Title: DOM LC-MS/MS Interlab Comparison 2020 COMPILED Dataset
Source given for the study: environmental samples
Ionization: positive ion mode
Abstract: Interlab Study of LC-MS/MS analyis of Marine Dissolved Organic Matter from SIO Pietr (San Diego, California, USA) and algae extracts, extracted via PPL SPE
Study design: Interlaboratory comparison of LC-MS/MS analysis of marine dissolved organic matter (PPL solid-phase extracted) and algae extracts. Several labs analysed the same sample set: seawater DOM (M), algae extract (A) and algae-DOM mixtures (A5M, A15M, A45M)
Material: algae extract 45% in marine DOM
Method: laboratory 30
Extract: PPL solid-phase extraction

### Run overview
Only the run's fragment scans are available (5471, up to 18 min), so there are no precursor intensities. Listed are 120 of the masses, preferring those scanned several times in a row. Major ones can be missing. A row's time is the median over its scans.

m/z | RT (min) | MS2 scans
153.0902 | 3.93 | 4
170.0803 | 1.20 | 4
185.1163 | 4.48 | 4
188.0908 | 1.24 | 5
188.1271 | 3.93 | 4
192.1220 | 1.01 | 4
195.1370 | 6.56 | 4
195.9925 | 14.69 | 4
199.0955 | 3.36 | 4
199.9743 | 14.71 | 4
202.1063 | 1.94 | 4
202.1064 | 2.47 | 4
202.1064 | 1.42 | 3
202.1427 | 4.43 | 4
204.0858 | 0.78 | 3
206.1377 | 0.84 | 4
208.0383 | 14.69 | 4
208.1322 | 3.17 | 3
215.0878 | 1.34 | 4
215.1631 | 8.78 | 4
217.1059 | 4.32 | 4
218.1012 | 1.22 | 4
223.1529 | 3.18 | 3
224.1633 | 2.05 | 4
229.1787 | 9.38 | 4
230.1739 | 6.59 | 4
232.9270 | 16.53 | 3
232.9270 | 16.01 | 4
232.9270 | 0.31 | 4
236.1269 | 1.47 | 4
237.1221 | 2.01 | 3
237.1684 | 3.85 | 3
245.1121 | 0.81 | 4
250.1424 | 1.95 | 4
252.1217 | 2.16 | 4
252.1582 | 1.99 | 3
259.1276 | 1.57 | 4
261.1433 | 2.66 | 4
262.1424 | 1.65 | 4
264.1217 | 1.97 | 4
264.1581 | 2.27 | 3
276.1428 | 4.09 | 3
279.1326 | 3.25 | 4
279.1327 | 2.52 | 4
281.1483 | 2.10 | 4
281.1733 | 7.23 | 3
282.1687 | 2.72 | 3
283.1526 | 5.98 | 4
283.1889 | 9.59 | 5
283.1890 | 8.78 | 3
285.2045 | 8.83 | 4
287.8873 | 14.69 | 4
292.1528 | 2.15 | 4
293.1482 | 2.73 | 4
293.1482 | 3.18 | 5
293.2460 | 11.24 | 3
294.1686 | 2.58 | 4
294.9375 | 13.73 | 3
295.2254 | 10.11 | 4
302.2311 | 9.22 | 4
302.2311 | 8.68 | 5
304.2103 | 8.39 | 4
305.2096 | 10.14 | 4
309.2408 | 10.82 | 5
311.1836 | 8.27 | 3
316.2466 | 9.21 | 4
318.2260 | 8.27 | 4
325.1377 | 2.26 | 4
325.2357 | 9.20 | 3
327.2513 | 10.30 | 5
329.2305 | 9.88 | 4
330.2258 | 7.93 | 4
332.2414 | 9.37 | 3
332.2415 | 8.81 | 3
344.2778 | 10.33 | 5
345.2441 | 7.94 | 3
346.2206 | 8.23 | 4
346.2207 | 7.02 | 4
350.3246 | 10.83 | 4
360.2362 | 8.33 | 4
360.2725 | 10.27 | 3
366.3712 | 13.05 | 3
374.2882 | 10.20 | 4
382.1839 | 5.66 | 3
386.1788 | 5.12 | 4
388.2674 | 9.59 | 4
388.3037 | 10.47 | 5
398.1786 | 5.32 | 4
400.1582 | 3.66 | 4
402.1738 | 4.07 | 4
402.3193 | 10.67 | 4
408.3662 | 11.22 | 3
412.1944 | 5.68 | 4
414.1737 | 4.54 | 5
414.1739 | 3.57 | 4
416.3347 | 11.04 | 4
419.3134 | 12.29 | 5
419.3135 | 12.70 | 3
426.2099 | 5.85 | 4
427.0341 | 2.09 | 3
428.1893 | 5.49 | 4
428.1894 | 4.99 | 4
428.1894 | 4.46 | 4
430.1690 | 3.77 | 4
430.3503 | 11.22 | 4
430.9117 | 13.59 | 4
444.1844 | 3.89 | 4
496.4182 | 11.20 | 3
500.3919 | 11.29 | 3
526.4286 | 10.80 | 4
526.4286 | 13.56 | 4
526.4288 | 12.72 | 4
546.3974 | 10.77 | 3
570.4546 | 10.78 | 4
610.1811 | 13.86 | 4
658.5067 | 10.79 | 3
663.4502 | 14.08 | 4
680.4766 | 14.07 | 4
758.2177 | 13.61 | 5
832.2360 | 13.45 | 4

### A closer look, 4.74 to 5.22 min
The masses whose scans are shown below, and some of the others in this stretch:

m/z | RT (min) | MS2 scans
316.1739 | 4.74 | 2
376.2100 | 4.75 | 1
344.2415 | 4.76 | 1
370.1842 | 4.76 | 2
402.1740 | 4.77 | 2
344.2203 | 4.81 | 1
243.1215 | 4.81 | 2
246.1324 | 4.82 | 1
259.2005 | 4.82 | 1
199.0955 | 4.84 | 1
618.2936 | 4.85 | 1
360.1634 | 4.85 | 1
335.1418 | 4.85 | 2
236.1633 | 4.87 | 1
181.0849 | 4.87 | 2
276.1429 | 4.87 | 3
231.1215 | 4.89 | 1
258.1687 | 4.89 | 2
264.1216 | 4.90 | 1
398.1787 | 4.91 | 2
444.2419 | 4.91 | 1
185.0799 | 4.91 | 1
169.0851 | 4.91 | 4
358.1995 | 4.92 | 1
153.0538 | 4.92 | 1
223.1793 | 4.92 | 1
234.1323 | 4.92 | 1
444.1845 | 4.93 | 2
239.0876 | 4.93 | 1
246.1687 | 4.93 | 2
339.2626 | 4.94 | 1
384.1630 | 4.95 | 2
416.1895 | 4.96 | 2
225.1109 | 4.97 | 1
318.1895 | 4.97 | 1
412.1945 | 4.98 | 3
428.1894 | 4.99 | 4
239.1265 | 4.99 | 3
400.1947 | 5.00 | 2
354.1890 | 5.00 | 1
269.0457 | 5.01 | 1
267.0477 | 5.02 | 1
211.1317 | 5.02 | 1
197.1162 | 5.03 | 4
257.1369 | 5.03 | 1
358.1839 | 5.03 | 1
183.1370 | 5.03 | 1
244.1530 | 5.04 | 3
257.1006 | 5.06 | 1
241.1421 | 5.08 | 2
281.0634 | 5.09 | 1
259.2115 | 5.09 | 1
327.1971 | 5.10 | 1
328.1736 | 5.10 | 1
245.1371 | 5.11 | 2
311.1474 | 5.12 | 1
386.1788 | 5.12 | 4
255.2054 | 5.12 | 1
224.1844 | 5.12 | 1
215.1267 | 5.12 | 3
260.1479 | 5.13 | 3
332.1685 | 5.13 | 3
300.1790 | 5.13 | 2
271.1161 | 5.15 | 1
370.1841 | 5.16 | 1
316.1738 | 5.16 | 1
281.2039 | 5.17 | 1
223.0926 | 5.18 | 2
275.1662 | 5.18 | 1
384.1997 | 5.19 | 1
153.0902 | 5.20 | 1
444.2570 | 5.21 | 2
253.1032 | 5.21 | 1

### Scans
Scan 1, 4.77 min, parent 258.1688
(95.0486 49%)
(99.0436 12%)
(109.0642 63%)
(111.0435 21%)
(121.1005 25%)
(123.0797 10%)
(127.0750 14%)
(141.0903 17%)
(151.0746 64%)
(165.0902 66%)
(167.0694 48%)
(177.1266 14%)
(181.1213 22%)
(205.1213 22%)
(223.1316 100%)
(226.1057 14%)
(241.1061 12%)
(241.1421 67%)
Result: C13H24NO4+; most likely C13H20O4 as [M+NH4]+. No structure assigned.
Fragment ions: m/z 241.1421 C13H21O4+ loss of NH3; m/z 223.1316 C13H19O3+ loss of H2O + NH3; m/z 205.1213 C13H17O2+ loss of 2 H2O + NH3; m/z 181.1213 C11H17O2+ loss of C2H7NO2; m/z 177.1266 C12H17O+; m/z 165.0902 C10H13O2+; m/z 141.0903 C8H13O2+; m/z 127.0750 C7H11O2+; m/z 123.0797 C8H11O+; m/z 121.1005 C9H13+; m/z 111.0435 C6H7O2+; m/z 109.0642 C7H9O+; m/z 99.0436 C5H7O2+; m/z 95.0486 C6H7O+

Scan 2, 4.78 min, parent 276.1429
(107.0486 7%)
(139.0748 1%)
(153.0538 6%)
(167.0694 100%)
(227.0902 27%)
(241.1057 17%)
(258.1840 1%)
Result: C12H22NO6+; most likely C12H18O6 as [M+NH4]+. No structure assigned.
Fragment ions: m/z 241.1057 C12H17O5+ loss of H2O + NH3; m/z 227.0902 C11H15O5+; m/z 167.0694 C9H11O3+; m/z 107.0486 C7H7O+

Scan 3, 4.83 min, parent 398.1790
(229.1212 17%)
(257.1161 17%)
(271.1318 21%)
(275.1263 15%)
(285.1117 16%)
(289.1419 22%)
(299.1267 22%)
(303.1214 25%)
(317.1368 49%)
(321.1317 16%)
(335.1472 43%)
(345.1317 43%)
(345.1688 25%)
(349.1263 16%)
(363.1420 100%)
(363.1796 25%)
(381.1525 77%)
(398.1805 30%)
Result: C19H28NO8+; most likely C19H24O8 as [M+NH4]+. No structure assigned.
Fragment ions: m/z 398.1805 C19H28NO8+ precursor; m/z 381.1525 C19H25O8+ loss of NH3; m/z 363.1420 C19H23O7+ loss of H2O + NH3; m/z 349.1263 C18H21O7+; m/z 345.1317 C19H21O6+ loss of 2 H2O + NH3; m/z 335.1472 C18H23O6+ loss of CH5NO2; m/z 321.1317 C17H21O6+ loss of C2H7NO2; m/z 317.1368 C18H21O5+; m/z 303.1214 C17H19O5+; m/z 299.1267 C18H19O4+; m/z 289.1419 C17H21O4+; m/z 275.1263 C16H19O4+; m/z 271.1318 C17H19O3+; m/z 257.1161 C16H17O3+; m/z 229.1212 C15H17O2+

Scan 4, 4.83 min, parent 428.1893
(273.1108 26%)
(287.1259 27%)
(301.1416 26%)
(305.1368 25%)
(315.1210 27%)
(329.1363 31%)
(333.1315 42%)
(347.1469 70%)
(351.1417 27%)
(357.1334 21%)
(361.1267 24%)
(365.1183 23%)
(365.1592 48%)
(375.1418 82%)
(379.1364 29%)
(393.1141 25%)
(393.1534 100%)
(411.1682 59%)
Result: C20H30NO9+; most likely C20H26O9 as [M+NH4]+. No structure assigned.
Fragment ions: m/z 393.1534 C20H25O8+ loss of H2O + NH3; m/z 379.1364 C19H23O8+; m/z 375.1418 C20H23O7+ loss of 2 H2O + NH3; m/z 361.1267 C19H21O7+; m/z 351.1417 C18H23O7+ loss of C2H7NO2; m/z 347.1469 C19H23O6+; m/z 333.1315 C18H21O6+; m/z 329.1363 C19H21O5+; m/z 315.1210 C18H19O5+; m/z 305.1368 C17H21O5+; m/z 301.1416 C18H21O4+; m/z 287.1259 C17H19O4+

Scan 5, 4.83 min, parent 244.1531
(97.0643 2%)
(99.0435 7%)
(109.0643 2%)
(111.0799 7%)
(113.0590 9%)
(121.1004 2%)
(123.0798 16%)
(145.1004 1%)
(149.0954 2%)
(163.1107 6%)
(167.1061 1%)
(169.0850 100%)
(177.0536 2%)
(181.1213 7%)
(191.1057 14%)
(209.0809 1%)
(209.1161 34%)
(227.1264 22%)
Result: The ion is C12H22NO4+.
Fragment ions: m/z 227.1264 C12H19O4+ loss of NH3; m/z 209.1161 C12H17O3+ loss of H2O + NH3; m/z 191.1057 C12H15O2+ loss of 2 H2O + NH3; m/z 181.1213 C11H17O2+ loss of CH5NO2; m/z 169.0850 C9H13O3+ loss of C3H9NO; m/z 163.1107 C11H15O+; m/z 123.0798 C8H11O+; m/z 113.0590 C6H9O2+; m/z 111.0799 C7H11O+; m/z 99.0435 C5H7O2+

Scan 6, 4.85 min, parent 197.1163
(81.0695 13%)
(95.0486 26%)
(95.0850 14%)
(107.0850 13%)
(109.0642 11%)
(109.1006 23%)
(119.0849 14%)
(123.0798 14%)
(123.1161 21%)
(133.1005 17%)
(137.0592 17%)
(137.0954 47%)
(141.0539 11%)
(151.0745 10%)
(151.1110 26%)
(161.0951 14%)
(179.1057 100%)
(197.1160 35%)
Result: C11H17O3+; most likely C11H16O3 as [M+H]+. No structure assigned.
Possible structures for C11H16O3 [M+H]+ (probability): Loliolide, CC1(C)CC(O)CC2(C)OC(=O)C=C12, p=0.14; not listed, p=0.86
Fragment ions: m/z 197.1160 C11H17O3+ precursor; m/z 179.1057 C11H15O2+ loss of H2O; m/z 161.0951 C11H13O+ loss of 2 H2O; m/z 151.1110 C10H15O+ loss of CH2O2; m/z 151.0745 C9H11O2+ loss of C2H6O; m/z 141.0539 C7H9O3+ loss of C4H8; m/z 137.0954 C9H13O+ loss of C2H4O2; m/z 137.0592 C8H9O2+ loss of C3H8O; m/z 133.1005 C10H13+ loss of CH2O2 + H2O; m/z 123.1161 C9H15+ loss of C2H2O3; m/z 123.0798 C8H11O+ loss of C3H6O2; m/z 119.0849 C9H11+ loss of C2H6O3; m/z 109.1006 C8H13+ loss of C3H4O3; m/z 109.0642 C7H9O+ loss of C4H8O2; m/z 107.0850 C8H11+ loss of C3H6O3; m/z 95.0850 C7H11+; m/z 95.0486 C6H7O+; m/z 81.0695 C6H9+

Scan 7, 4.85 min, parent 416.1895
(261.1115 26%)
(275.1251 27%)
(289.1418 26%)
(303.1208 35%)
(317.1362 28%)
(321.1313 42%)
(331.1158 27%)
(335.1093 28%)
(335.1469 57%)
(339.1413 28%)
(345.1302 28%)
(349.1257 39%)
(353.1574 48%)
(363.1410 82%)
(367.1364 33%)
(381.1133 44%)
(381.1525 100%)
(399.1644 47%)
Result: C19H30NO9+; most likely C19H26O9 as [M+NH4]+. No structure assigned.
Fragment ions: m/z 381.1525 C19H25O8+ loss of H2O + NH3; m/z 367.1364 C18H23O8+; m/z 363.1410 C19H23O7+ loss of 2 H2O + NH3; m/z 353.1574 C18H25O7+ loss of CH5NO2; m/z 349.1257 C18H21O7+; m/z 339.1413 C17H23O7+ loss of C2H7NO2; m/z 335.1469 C18H23O6+; m/z 331.1158 C18H19O6+; m/z 321.1313 C17H21O6+; m/z 317.1362 C18H21O5+; m/z 303.1208 C17H19O5+; m/z 289.1418 C17H21O4+

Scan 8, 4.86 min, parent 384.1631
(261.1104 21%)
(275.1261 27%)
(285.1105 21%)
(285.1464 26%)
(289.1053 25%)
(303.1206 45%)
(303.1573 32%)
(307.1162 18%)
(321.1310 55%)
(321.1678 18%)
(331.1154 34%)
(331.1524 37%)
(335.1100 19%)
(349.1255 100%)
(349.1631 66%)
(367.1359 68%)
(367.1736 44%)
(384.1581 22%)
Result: C18H26NO8+; most likely C18H22O8 as [M+NH4]+. No structure assigned.
Fragment ions: m/z 367.1359 C18H23O8+ loss of NH3; m/z 349.1255 C18H21O7+ loss of H2O + NH3; m/z 335.1100 C17H19O7+; m/z 331.1154 C18H19O6+ loss of 2 H2O + NH3; m/z 321.1310 C17H21O6+ loss of CH5NO2; m/z 307.1162 C16H19O6+ loss of C2H7NO2; m/z 303.1206 C17H19O5+; m/z 289.1053 C16H17O5+; m/z 285.1105 C17H17O4+; m/z 275.1261 C16H19O4+; m/z 261.1104 C15H17O4+

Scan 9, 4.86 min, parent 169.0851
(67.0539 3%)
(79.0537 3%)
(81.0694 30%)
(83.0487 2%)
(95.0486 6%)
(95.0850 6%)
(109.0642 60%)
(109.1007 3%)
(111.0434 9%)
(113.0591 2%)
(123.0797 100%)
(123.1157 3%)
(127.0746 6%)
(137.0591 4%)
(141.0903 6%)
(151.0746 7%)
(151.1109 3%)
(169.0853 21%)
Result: The ion is C9H13O3+.
Fragment ions: m/z 169.0853 C9H13O3+ precursor; m/z 151.0746 C9H11O2+ loss of H2O; m/z 141.0903 C8H13O2+ loss of CO; m/z 137.0591 C8H9O2+ loss of CH4O; m/z 127.0746 C7H11O2+ loss of C2H2O; m/z 123.0797 C8H11O+ loss of CH2O2; m/z 111.0434 C6H7O2+ loss of C3H6O; m/z 109.0642 C7H9O+ loss of C2H4O2; m/z 95.0850 C7H11+ loss of C2H2O3; m/z 95.0486 C6H7O+ loss of C3H6O2; m/z 81.0694 C6H9+ loss of C3H4O3

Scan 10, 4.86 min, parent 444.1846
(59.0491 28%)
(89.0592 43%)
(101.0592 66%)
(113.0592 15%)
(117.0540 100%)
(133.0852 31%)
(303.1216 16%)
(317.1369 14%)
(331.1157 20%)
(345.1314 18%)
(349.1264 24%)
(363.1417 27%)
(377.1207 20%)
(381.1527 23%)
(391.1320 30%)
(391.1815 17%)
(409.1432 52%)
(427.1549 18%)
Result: C20H30NO10+; most likely C20H26O10 as [M+NH4]+. No structure assigned.
Fragment ions: m/z 391.1815 C17H29NO9+•; m/z 381.1527 C19H25O8+ loss of CH5NO2; m/z 377.1207 C19H21O8+; m/z 363.1417 C19H23O7+; m/z 349.1264 C18H21O7+; m/z 345.1314 C19H21O6+; m/z 331.1157 C18H19O6+; m/z 317.1369 C18H21O5+; m/z 303.1216 C17H19O5+; m/z 133.0852 C6H13O3+; m/z 117.0540 C5H9O3+; m/z 113.0592 C6H9O2+; m/z 101.0592 C5H9O2+; m/z 89.0592 C4H9O2+; m/z 59.0491 C3H7O+

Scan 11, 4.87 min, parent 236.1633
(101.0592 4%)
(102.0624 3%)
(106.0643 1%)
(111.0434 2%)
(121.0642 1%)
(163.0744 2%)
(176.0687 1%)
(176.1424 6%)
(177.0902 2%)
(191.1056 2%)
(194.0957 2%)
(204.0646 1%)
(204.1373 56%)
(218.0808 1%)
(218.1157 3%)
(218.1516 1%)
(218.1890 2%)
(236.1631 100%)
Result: C14H22NO2+; most likely C14H21NO2 as [M+H]+. No structure assigned.
Fragment ions: m/z 236.1631 C14H22NO2+ precursor; m/z 204.1373 C13H18NO+ loss of CH4O; m/z 176.1424 C12H18N+ loss of C2H4O2; m/z 101.0592 C5H9O2+

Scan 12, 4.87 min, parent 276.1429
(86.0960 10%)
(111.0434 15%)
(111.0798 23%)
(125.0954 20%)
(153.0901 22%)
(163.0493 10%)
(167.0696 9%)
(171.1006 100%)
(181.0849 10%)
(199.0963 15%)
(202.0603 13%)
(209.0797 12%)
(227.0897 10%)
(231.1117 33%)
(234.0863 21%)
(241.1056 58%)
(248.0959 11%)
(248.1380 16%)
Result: C12H22NO6+; most likely C12H18O6 as [M+NH4]+. No structure assigned.
Fragment ions: m/z 241.1056 C12H17O5+ loss of H2O + NH3; m/z 227.0897 C11H15O5+; m/z 209.0797 C11H13O4+; m/z 199.0963 C10H15O4+ loss of C2H7NO2; m/z 181.0849 C10H13O3+; m/z 171.1006 C9H15O3+; m/z 167.0696 C9H11O3+; m/z 153.0901 C9H13O2+; m/z 125.0954 C8H13O+; m/z 111.0798 C7H11O+; m/z 111.0434 C6H7O2+

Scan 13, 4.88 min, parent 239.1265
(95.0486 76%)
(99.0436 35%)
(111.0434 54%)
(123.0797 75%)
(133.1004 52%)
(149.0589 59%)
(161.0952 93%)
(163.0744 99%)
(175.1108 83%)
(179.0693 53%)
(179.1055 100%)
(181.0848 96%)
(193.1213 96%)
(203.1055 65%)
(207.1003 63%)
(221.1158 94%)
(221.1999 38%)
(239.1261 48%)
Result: The ion is C13H19O4+.
Fragment ions: m/z 239.1261 C13H19O4+ precursor; m/z 221.1158 C13H17O3+ loss of H2O; m/z 207.1003 C12H15O3+ loss of CH4O; m/z 203.1055 C13H15O2+ loss of 2 H2O; m/z 193.1213 C12H17O2+ loss of CH2O2; m/z 181.0848 C10H13O3+ loss of C3H6O; m/z 179.1055 C11H15O2+ loss of C2H4O2; m/z 179.0693 C10H11O3+ loss of C3H8O; m/z 175.1108 C12H15O+ loss of CH2O2 + H2O; m/z 163.0744 C10H11O2+ loss of C3H8O2; m/z 161.0952 C11H13O+ loss of C2H6O3; m/z 149.0589 C9H9O2+ loss of C4H10O2; m/z 133.1004 C10H13+; m/z 123.0797 C8H11O+; m/z 111.0434 C6H7O2+; m/z 99.0436 C5H7O2+; m/z 95.0486 C6H7O+

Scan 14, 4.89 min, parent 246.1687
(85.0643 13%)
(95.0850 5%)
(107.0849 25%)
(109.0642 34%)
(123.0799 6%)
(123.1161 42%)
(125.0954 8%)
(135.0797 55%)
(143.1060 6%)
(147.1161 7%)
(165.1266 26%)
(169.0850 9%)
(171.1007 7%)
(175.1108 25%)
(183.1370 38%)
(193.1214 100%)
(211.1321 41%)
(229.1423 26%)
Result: The ion is C12H24NO4+.
Fragment ions: m/z 229.1423 C12H21O4+ loss of NH3; m/z 211.1321 C12H19O3+ loss of H2O + NH3; m/z 193.1214 C12H17O2+ loss of 2 H2O + NH3; m/z 183.1370 C11H19O2+ loss of CH5NO2; m/z 175.1108 C12H15O+; m/z 171.1007 C9H15O3+ loss of C3H9NO; m/z 169.0850 C9H13O3+; m/z 165.1266 C11H17O+; m/z 147.1161 C11H15+; m/z 143.1060 C8H15O2+; m/z 135.0797 C9H11O+; m/z 125.0954 C8H13O+; m/z 123.1161 C9H15+; m/z 123.0799 C8H11O+; m/z 109.0642 C7H9O+; m/z 107.0849 C8H11+; m/z 95.0850 C7H11+; m/z 85.0643 C5H9O+

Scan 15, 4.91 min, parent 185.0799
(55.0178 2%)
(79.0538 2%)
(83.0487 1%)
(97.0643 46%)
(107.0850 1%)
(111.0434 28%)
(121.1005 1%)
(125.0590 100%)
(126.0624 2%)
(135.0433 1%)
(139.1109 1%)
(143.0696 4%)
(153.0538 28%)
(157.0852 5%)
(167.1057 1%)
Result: The ion is C9H13O4+.
Fragment ions: m/z 157.0852 C8H13O3+ loss of CO; m/z 153.0538 C8H9O3+ loss of CH4O; m/z 125.0590 C7H9O2+ loss of C2H4O2; m/z 111.0434 C6H7O2+ loss of C3H6O2; m/z 97.0643 C6H9O+ loss of C3H4O3

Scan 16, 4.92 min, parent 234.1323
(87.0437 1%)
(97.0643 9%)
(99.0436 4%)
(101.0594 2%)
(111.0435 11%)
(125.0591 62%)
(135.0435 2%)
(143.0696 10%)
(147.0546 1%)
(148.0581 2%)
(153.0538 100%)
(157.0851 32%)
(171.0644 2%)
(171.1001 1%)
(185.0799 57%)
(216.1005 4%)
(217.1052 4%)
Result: C10H20NO5+; most likely C10H16O5 as [M+NH4]+. No structure assigned.
Possible structures for C10H16O5 [M+NH4]+ (probability): dimethyl 3-acetylhexanedioate, COC(=O)CCC(CC(=O)OC)C(C)=O, p=0.07; dimethyl 4-oxooctanedioate, COC(=O)CCCC(=O)CCC(=O)OC, p=0.04; not listed, p=0.89
Fragment ions: m/z 185.0799 C9H13O4+; m/z 157.0851 C8H13O3+ loss of C2H7NO2; m/z 153.0538 C8H9O3+; m/z 143.0696 C7H11O3+ loss of C3H9NO2; m/z 125.0591 C7H9O2+; m/z 111.0435 C6H7O2+; m/z 97.0643 C6H9O+

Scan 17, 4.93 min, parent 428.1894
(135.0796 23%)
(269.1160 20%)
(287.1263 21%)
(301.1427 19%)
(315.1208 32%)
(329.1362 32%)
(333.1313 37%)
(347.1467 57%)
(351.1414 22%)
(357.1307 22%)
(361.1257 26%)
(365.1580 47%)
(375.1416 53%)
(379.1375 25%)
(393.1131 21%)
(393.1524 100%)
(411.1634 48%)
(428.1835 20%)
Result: C20H30NO9+; most likely C20H26O9 as [M+NH4]+. No structure assigned.
Fragment ions: m/z 411.1634 C20H27O9+ loss of NH3; m/z 393.1524 C20H25O8+ loss of H2O + NH3; m/z 379.1375 C19H23O8+; m/z 375.1416 C20H23O7+ loss of 2 H2O + NH3; m/z 365.1580 C19H25O7+ loss of CH5NO2; m/z 361.1257 C19H21O7+; m/z 357.1307 C20H21O6+; m/z 351.1414 C18H23O7+ loss of C2H7NO2; m/z 347.1467 C19H23O6+; m/z 333.1313 C18H21O6+; m/z 329.1362 C19H21O5+; m/z 315.1208 C18H19O5+; m/z 301.1427 C18H21O4+; m/z 287.1263 C17H19O4+; m/z 269.1160 C17H17O3+; m/z 135.0796 C9H11O+

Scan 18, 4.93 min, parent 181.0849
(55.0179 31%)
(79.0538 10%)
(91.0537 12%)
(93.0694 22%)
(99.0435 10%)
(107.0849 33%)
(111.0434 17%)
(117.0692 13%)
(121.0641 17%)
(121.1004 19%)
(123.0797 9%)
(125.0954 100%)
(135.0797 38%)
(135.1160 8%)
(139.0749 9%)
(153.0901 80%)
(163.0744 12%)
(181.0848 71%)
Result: The ion is C10H13O3+.
Fragment ions: m/z 181.0848 C10H13O3+ precursor; m/z 163.0744 C10H11O2+ loss of H2O; m/z 153.0901 C9H13O2+ loss of CO; m/z 139.0749 C8H11O2+ loss of C2H2O; m/z 135.0797 C9H11O+ loss of CH2O2; m/z 125.0954 C8H13O+ loss of C2O2; m/z 123.0797 C8H11O+ loss of C2H2O2; m/z 121.0641 C8H9O+ loss of C2H4O2; m/z 117.0692 C9H9+ loss of CH2O2 + H2O; m/z 111.0434 C6H7O2+ loss of C4H6O; m/z 107.0849 C8H11+ loss of C2H2O3; m/z 99.0435 C5H7O2+ loss of C5H6O; m/z 93.0694 C7H9+ loss of C3H4O3; m/z 91.0537 C7H7+ loss of C3H6O3; m/z 79.0538 C6H7+; m/z 55.0179 C3H3O+

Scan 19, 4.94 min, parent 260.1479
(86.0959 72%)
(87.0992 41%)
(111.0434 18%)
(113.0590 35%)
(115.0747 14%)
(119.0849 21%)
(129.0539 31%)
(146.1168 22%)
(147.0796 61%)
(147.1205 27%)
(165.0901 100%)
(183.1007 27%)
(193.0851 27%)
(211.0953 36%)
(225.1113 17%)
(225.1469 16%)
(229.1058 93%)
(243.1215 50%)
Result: The ion is C12H22NO5+.
Fragment ions: m/z 243.1215 C12H19O5+ loss of NH3; m/z 229.1058 C11H17O5+ loss of CH5N; m/z 225.1113 C12H17O4+ loss of H2O + NH3; m/z 211.0953 C11H15O4+; m/z 193.0851 C11H13O3+; m/z 183.1007 C10H15O3+ loss of C2H7NO2; m/z 165.0901 C10H13O2+; m/z 147.0796 C10H11O+; m/z 129.0539 C6H9O3+; m/z 119.0849 C9H11+; m/z 115.0747 C6H11O2+; m/z 113.0590 C6H9O2+; m/z 111.0434 C6H7O2+

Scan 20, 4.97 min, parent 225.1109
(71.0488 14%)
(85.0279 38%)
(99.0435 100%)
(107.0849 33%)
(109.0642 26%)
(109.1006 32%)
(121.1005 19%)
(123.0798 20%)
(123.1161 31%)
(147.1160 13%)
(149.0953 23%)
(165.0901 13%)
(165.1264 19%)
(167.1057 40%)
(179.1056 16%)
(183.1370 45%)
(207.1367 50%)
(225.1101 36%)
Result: The ion is C12H17O4+.
Fragment ions: m/z 225.1101 C12H17O4+ precursor; m/z 179.1056 C11H15O2+ loss of CH2O2; m/z 167.1057 C10H15O2+ loss of C2H2O2; m/z 165.0901 C10H13O2+ loss of C2H4O2; m/z 149.0953 C10H13O+ loss of C2H4O3; m/z 147.1160 C11H15+ loss of CH2O4; m/z 123.1161 C9H15+; m/z 123.0798 C8H11O+; m/z 121.1005 C9H13+; m/z 109.1006 C8H13+; m/z 109.0642 C7H9O+; m/z 107.0849 C8H11+; m/z 99.0435 C5H7O2+; m/z 85.0279 C4H5O2+; m/z 71.0488 C4H7O+

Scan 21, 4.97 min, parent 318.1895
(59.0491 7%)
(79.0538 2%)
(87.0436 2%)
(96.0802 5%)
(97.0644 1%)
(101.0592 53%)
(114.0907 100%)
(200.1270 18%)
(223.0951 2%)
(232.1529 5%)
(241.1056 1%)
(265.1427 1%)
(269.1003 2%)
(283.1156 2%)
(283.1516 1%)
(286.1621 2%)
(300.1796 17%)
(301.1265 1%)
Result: C15H28NO6+; most likely C15H27NO6 as [M+H]+. No structure assigned. Class: Fatty Acyls.
Fragment ions: m/z 300.1796 C15H26NO5+ loss of H2O; m/z 232.1529 C11H22NO4+ loss of C4H6O2; m/z 200.1270 C10H18NO3+; m/z 114.0907 C6H12NO+; m/z 101.0592 C5H9O2+; m/z 96.0802 C6H10N+; m/z 59.0491 C3H7O+

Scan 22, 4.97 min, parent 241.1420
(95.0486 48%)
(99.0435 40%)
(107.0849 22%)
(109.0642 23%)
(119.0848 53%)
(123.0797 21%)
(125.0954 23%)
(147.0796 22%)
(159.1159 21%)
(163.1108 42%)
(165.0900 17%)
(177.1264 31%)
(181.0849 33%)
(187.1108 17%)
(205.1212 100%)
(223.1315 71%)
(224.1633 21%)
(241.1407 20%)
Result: The ion is C13H21O4+.
Fragment ions: m/z 241.1407 C13H21O4+ precursor; m/z 223.1315 C13H19O3+ loss of H2O; m/z 205.1212 C13H17O2+ loss of 2 H2O; m/z 187.1108 C13H15O+ loss of 3 H2O; m/z 181.0849 C10H13O3+ loss of C3H8O; m/z 177.1264 C12H17O+ loss of CH2O2 + H2O; m/z 165.0900 C10H13O2+ loss of C3H8O2; m/z 163.1108 C11H15O+ loss of C2H6O3; m/z 159.1159 C12H15+; m/z 147.0796 C10H11O+; m/z 125.0954 C8H13O+; m/z 123.0797 C8H11O+; m/z 119.0848 C9H11+; m/z 109.0642 C7H9O+; m/z 107.0849 C8H11+; m/z 99.0435 C5H7O2+; m/z 95.0486 C6H7O+

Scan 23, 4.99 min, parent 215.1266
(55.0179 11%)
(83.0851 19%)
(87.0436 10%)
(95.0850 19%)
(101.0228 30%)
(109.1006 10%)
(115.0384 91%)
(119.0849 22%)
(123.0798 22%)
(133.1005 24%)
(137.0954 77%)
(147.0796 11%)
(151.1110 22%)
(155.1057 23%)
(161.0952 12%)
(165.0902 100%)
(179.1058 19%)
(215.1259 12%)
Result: The ion is C11H19O4+.
Fragment ions: m/z 215.1259 C11H19O4+ precursor; m/z 179.1058 C11H15O2+ loss of 2 H2O; m/z 165.0902 C10H13O2+; m/z 161.0952 C11H13O+ loss of 3 H2O; m/z 155.1057 C9H15O2+ loss of C2H4O2; m/z 151.1110 C10H15O+ loss of CH2O2 + H2O; m/z 147.0796 C10H11O+; m/z 137.0954 C9H13O+ loss of C2H6O3; m/z 133.1005 C10H13+; m/z 123.0798 C8H11O+ loss of C3H8O3; m/z 119.0849 C9H11+; m/z 115.0384 C5H7O3+; m/z 109.1006 C8H13+; m/z 101.0228 C4H5O3+; m/z 95.0850 C7H11+; m/z 87.0436 C4H7O2+; m/z 83.0851 C6H11+; m/z 55.0179 C3H3O+

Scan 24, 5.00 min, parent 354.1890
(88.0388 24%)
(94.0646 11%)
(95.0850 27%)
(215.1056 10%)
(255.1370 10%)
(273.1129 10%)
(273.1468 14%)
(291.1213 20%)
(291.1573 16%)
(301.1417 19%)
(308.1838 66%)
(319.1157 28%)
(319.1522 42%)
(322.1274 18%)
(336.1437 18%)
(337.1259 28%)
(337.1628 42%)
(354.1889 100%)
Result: The ion is C18H28NO6+. Class: Carboxylic acids and derivatives.
Fragment ions: m/z 354.1889 C18H28NO6+ precursor; m/z 337.1628 C18H25O6+ loss of NH3; m/z 319.1522 C18H23O5+ loss of H2O + NH3; m/z 308.1838 C17H26NO4+ loss of CH2O2; m/z 301.1417 C18H21O4+ loss of 2 H2O + NH3; m/z 291.1573 C17H23O4+ loss of CH5NO2; m/z 291.1213 C16H19O5+; m/z 273.1468 C17H21O3+; m/z 255.1370 C17H19O2+; m/z 95.0850 C7H11+; m/z 94.0646 C6H8N+; m/z 88.0388 C3H6NO2+

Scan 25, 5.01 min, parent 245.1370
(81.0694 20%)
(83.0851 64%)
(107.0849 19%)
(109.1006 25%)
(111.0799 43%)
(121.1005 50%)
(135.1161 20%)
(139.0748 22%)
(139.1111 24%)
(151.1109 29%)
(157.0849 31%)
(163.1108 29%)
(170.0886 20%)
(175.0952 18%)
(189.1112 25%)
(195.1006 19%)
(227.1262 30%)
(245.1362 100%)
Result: The ion is C12H21O5+. Another ion of the same compound would help confirm this.
Fragment ions: m/z 245.1362 C12H21O5+ precursor; m/z 227.1262 C12H19O4+ loss of H2O; m/z 195.1006 C11H15O3+; m/z 189.1112 C9H17O4+ loss of C3H4O; m/z 175.0952 C8H15O4+ loss of C4H6O; m/z 163.1108 C11H15O+; m/z 157.0849 C8H13O3+ loss of C4H8O2; m/z 151.1109 C10H15O+ loss of C2H6O4; m/z 139.1111 C9H15O+; m/z 139.0748 C8H11O2+; m/z 135.1161 C10H15+; m/z 121.1005 C9H13+; m/z 111.0799 C7H11O+; m/z 109.1006 C8H13+; m/z 107.0849 C8H11+; m/z 83.0851 C6H11+; m/z 81.0694 C6H9+

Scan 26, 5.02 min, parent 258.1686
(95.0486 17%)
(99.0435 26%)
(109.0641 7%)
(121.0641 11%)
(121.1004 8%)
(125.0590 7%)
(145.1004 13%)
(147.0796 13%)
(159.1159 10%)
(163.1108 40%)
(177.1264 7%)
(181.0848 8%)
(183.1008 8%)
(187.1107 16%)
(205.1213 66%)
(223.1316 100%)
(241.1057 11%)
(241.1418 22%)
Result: The ion is C13H24NO4+.
Fragment ions: m/z 241.1418 C13H21O4+ loss of NH3; m/z 223.1316 C13H19O3+ loss of H2O + NH3; m/z 205.1213 C13H17O2+ loss of 2 H2O + NH3; m/z 187.1107 C13H15O+; m/z 183.1008 C10H15O3+ loss of C3H9NO; m/z 181.0848 C10H13O3+; m/z 177.1264 C12H17O+; m/z 163.1108 C11H15O+; m/z 159.1159 C12H15+; m/z 147.0796 C10H11O+; m/z 145.1004 C11H13+; m/z 125.0590 C7H9O2+; m/z 121.1004 C9H13+; m/z 121.0641 C8H9O+; m/z 109.0641 C7H9O+; m/z 99.0435 C5H7O2+; m/z 95.0486 C6H7O+

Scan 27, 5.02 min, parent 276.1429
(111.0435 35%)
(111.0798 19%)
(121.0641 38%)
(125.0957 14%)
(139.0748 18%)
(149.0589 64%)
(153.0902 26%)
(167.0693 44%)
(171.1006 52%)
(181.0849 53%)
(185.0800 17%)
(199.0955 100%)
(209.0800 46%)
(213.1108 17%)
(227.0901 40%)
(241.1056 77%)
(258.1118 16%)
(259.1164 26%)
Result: The ion is C12H22NO6+.
Fragment ions: m/z 259.1164 C12H19O6+ loss of NH3; m/z 241.1056 C12H17O5+ loss of H2O + NH3; m/z 227.0901 C11H15O5+; m/z 213.1108 C11H17O4+ loss of CH5NO2; m/z 209.0800 C11H13O4+; m/z 199.0955 C10H15O4+ loss of C2H7NO2; m/z 185.0800 C9H13O4+ loss of C3H9NO2; m/z 181.0849 C10H13O3+; m/z 171.1006 C9H15O3+; m/z 167.0693 C9H11O3+; m/z 153.0902 C9H13O2+; m/z 149.0589 C9H9O2+; m/z 139.0748 C8H11O2+; m/z 125.0957 C8H13O+; m/z 121.0641 C8H9O+; m/z 111.0798 C7H11O+; m/z 111.0435 C6H7O2+

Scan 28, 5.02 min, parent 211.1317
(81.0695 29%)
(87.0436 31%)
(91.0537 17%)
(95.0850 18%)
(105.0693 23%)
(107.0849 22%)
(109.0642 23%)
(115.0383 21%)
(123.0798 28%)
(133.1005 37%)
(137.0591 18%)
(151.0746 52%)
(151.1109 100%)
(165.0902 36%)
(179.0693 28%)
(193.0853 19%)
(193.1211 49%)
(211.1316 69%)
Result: The ion is C12H19O3+.
Fragment ions: m/z 211.1316 C12H19O3+ precursor; m/z 193.1211 C12H17O2+ loss of H2O; m/z 165.0902 C10H13O2+ loss of C2H6O; m/z 151.1109 C10H15O+ loss of C2H4O2; m/z 151.0746 C9H11O2+ loss of C3H8O; m/z 137.0591 C8H9O2+ loss of C4H10O; m/z 133.1005 C10H13+ loss of C2H6O3; m/z 123.0798 C8H11O+ loss of C4H8O2; m/z 115.0383 C5H7O3+ loss of C7H12; m/z 109.0642 C7H9O+; m/z 107.0849 C8H11+; m/z 105.0693 C8H9+; m/z 95.0850 C7H11+; m/z 91.0537 C7H7+; m/z 87.0436 C4H7O2+; m/z 81.0695 C6H9+

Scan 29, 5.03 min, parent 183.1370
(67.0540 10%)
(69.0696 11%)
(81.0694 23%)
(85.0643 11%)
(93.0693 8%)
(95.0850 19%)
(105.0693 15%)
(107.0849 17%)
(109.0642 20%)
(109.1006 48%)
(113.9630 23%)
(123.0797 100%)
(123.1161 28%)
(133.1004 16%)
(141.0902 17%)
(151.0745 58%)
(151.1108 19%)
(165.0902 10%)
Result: The ion is C11H19O2+.
Fragment ions: m/z 151.1108 C10H15O+ loss of CH4O; m/z 141.0902 C8H13O2+ loss of C3H6; m/z 133.1004 C10H13+; m/z 123.1161 C9H15+ loss of C2H4O2; m/z 123.0797 C8H11O+ loss of C3H8O; m/z 109.1006 C8H13+ loss of C3H6O2; m/z 109.0642 C7H9O+ loss of C4H10O; m/z 107.0849 C8H11+ loss of C3H8O2; m/z 105.0693 C8H9+; m/z 95.0850 C7H11+ loss of C4H8O2; m/z 93.0693 C7H9+ loss of C4H10O2; m/z 85.0643 C5H9O+ loss of C6H10O; m/z 81.0694 C6H9+; m/z 69.0696 C5H9+; m/z 67.0540 C5H7+

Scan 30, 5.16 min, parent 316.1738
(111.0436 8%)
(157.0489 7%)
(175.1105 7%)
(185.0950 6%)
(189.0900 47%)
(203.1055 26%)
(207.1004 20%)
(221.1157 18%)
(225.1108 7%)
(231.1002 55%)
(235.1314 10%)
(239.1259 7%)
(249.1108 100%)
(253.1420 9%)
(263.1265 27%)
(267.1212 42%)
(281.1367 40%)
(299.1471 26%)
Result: C15H26NO6+; most likely C15H22O6 as [M+NH4]+. No structure assigned.
Fragment ions: m/z 299.1471 C15H23O6+ loss of NH3; m/z 281.1367 C15H21O5+ loss of H2O + NH3; m/z 267.1212 C14H19O5+; m/z 263.1265 C15H19O4+ loss of 2 H2O + NH3; m/z 253.1420 C14H21O4+ loss of CH5NO2; m/z 249.1108 C14H17O4+; m/z 239.1259 C13H19O4+ loss of C2H7NO2; m/z 235.1314 C14H19O3+; m/z 231.1002 C14H15O3+; m/z 225.1108 C12H17O4+ loss of C3H9NO2; m/z 221.1157 C13H17O3+; m/z 207.1004 C12H15O3+; m/z 203.1055 C13H15O2+; m/z 189.0900 C12H13O2+; m/z 185.0950 C13H13O+; m/z 175.1105 C12H15O+; m/z 157.0489 C7H9O4+; m/z 111.0436 C6H7O2+

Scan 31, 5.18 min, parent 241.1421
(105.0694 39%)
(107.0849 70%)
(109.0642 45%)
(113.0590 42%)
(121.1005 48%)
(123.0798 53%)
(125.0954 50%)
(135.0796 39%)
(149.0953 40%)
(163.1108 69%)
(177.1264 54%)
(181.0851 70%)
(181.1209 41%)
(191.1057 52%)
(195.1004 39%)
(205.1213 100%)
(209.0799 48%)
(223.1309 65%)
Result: C13H21O4+; most likely C13H20O4 as [M+H]+. No structure assigned.
Fragment ions: m/z 223.1309 C13H19O3+ loss of H2O; m/z 205.1213 C13H17O2+ loss of 2 H2O; m/z 195.1004 C11H15O3+ loss of C2H6O; m/z 191.1057 C12H15O2+; m/z 181.1209 C11H17O2+ loss of C2H4O2; m/z 181.0851 C10H13O3+ loss of C3H8O; m/z 177.1264 C12H17O+ loss of CH2O2 + H2O; m/z 163.1108 C11H15O+ loss of C2H6O3; m/z 149.0953 C10H13O+ loss of C3H8O3; m/z 135.0796 C9H11O+; m/z 125.0954 C8H13O+; m/z 123.0798 C8H11O+; m/z 121.1005 C9H13+; m/z 113.0590 C6H9O2+; m/z 109.0642 C7H9O+; m/z 107.0849 C8H11+; m/z 105.0694 C8H9+

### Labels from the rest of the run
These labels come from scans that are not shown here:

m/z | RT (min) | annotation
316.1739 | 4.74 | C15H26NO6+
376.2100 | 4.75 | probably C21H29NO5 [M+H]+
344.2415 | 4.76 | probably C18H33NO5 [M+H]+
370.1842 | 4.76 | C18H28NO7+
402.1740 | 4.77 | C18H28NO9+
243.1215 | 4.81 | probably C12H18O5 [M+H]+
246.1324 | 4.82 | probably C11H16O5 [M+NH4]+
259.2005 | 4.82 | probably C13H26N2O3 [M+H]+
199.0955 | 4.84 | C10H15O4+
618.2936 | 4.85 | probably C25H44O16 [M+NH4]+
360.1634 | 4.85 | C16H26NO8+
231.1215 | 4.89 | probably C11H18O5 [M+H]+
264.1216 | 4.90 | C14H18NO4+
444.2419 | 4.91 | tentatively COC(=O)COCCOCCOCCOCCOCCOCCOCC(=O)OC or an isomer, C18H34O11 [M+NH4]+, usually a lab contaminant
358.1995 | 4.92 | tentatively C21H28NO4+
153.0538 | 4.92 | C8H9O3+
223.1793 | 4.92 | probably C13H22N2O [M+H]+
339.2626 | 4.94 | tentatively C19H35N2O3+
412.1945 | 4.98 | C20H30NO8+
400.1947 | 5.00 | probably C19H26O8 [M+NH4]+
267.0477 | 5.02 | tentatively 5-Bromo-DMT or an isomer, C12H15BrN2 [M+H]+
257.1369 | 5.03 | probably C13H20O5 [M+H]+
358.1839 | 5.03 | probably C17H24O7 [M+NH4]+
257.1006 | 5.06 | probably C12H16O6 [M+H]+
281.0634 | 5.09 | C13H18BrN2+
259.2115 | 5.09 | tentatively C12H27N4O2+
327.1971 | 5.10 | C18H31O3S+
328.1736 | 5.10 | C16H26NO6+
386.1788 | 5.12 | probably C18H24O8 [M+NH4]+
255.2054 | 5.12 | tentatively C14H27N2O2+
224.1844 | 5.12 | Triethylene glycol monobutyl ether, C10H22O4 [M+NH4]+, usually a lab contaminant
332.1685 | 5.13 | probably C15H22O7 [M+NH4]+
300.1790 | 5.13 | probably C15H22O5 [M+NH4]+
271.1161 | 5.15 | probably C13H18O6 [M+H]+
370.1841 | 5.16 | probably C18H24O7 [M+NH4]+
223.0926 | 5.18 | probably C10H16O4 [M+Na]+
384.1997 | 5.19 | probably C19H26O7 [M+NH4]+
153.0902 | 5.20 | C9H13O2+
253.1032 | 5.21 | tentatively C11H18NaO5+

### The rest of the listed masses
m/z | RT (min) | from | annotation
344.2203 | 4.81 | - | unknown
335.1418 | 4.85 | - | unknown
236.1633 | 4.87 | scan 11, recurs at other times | probably C14H21NO2 [M+H]+ (perhaps background, or a peak's tail)
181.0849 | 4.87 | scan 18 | C10H13O3+
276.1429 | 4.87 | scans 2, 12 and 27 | probably C12H18O6 [M+NH4]+
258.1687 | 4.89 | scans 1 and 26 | probably C13H20O4 [M+NH4]+
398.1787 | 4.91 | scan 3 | probably C19H24O8 [M+NH4]+
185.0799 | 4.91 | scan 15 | C9H13O4+
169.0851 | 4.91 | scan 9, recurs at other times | C9H13O3+ (perhaps background, or a peak's tail)
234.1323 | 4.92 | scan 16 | probably C10H16O5 [M+NH4]+
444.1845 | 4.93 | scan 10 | probably C20H26O10 [M+NH4]+
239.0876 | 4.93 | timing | probably [M+Na]+ of the molecule that gives 234.1323 (C10H16O5)
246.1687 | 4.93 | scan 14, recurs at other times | C12H24NO4+ (perhaps background, or a peak's tail)
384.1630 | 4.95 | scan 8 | probably C18H22O8 [M+NH4]+
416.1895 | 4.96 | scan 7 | probably C19H26O9 [M+NH4]+
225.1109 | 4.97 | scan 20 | C12H17O4+
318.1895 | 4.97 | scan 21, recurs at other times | probably C15H27NO6 [M+H]+ (perhaps background, or a peak's tail)
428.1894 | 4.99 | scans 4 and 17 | probably C20H26O9 [M+NH4]+
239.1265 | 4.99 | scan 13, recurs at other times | C13H19O4+ (perhaps background, or a peak's tail)
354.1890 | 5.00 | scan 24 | C18H28NO6+
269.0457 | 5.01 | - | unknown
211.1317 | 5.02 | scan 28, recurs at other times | C12H19O3+ (perhaps background, or a peak's tail)
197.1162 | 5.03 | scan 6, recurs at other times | probably C11H16O3 [M+H]+ (perhaps background, or a peak's tail)
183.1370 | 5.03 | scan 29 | C11H19O2+
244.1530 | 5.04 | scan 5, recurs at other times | C12H22NO4+ (perhaps background, or a peak's tail)
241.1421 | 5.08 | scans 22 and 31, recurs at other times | probably C13H20O4 [M+H]+ (perhaps background, or a peak's tail)
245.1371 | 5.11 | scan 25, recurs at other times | probably C12H21O5+ (perhaps background, or a peak's tail)
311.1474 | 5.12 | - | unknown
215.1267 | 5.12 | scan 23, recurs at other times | C11H19O4+ (perhaps background, or a peak's tail)
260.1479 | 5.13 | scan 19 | C12H22NO5+
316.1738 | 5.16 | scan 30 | probably C15H22O6 [M+NH4]+
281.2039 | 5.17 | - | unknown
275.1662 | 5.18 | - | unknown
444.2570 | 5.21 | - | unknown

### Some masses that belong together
- At 4.92 min, 2 masses probably come from one molecule, C10H16O5: 234.1323 [M+NH4]+ and 239.0876 [M+Na]+.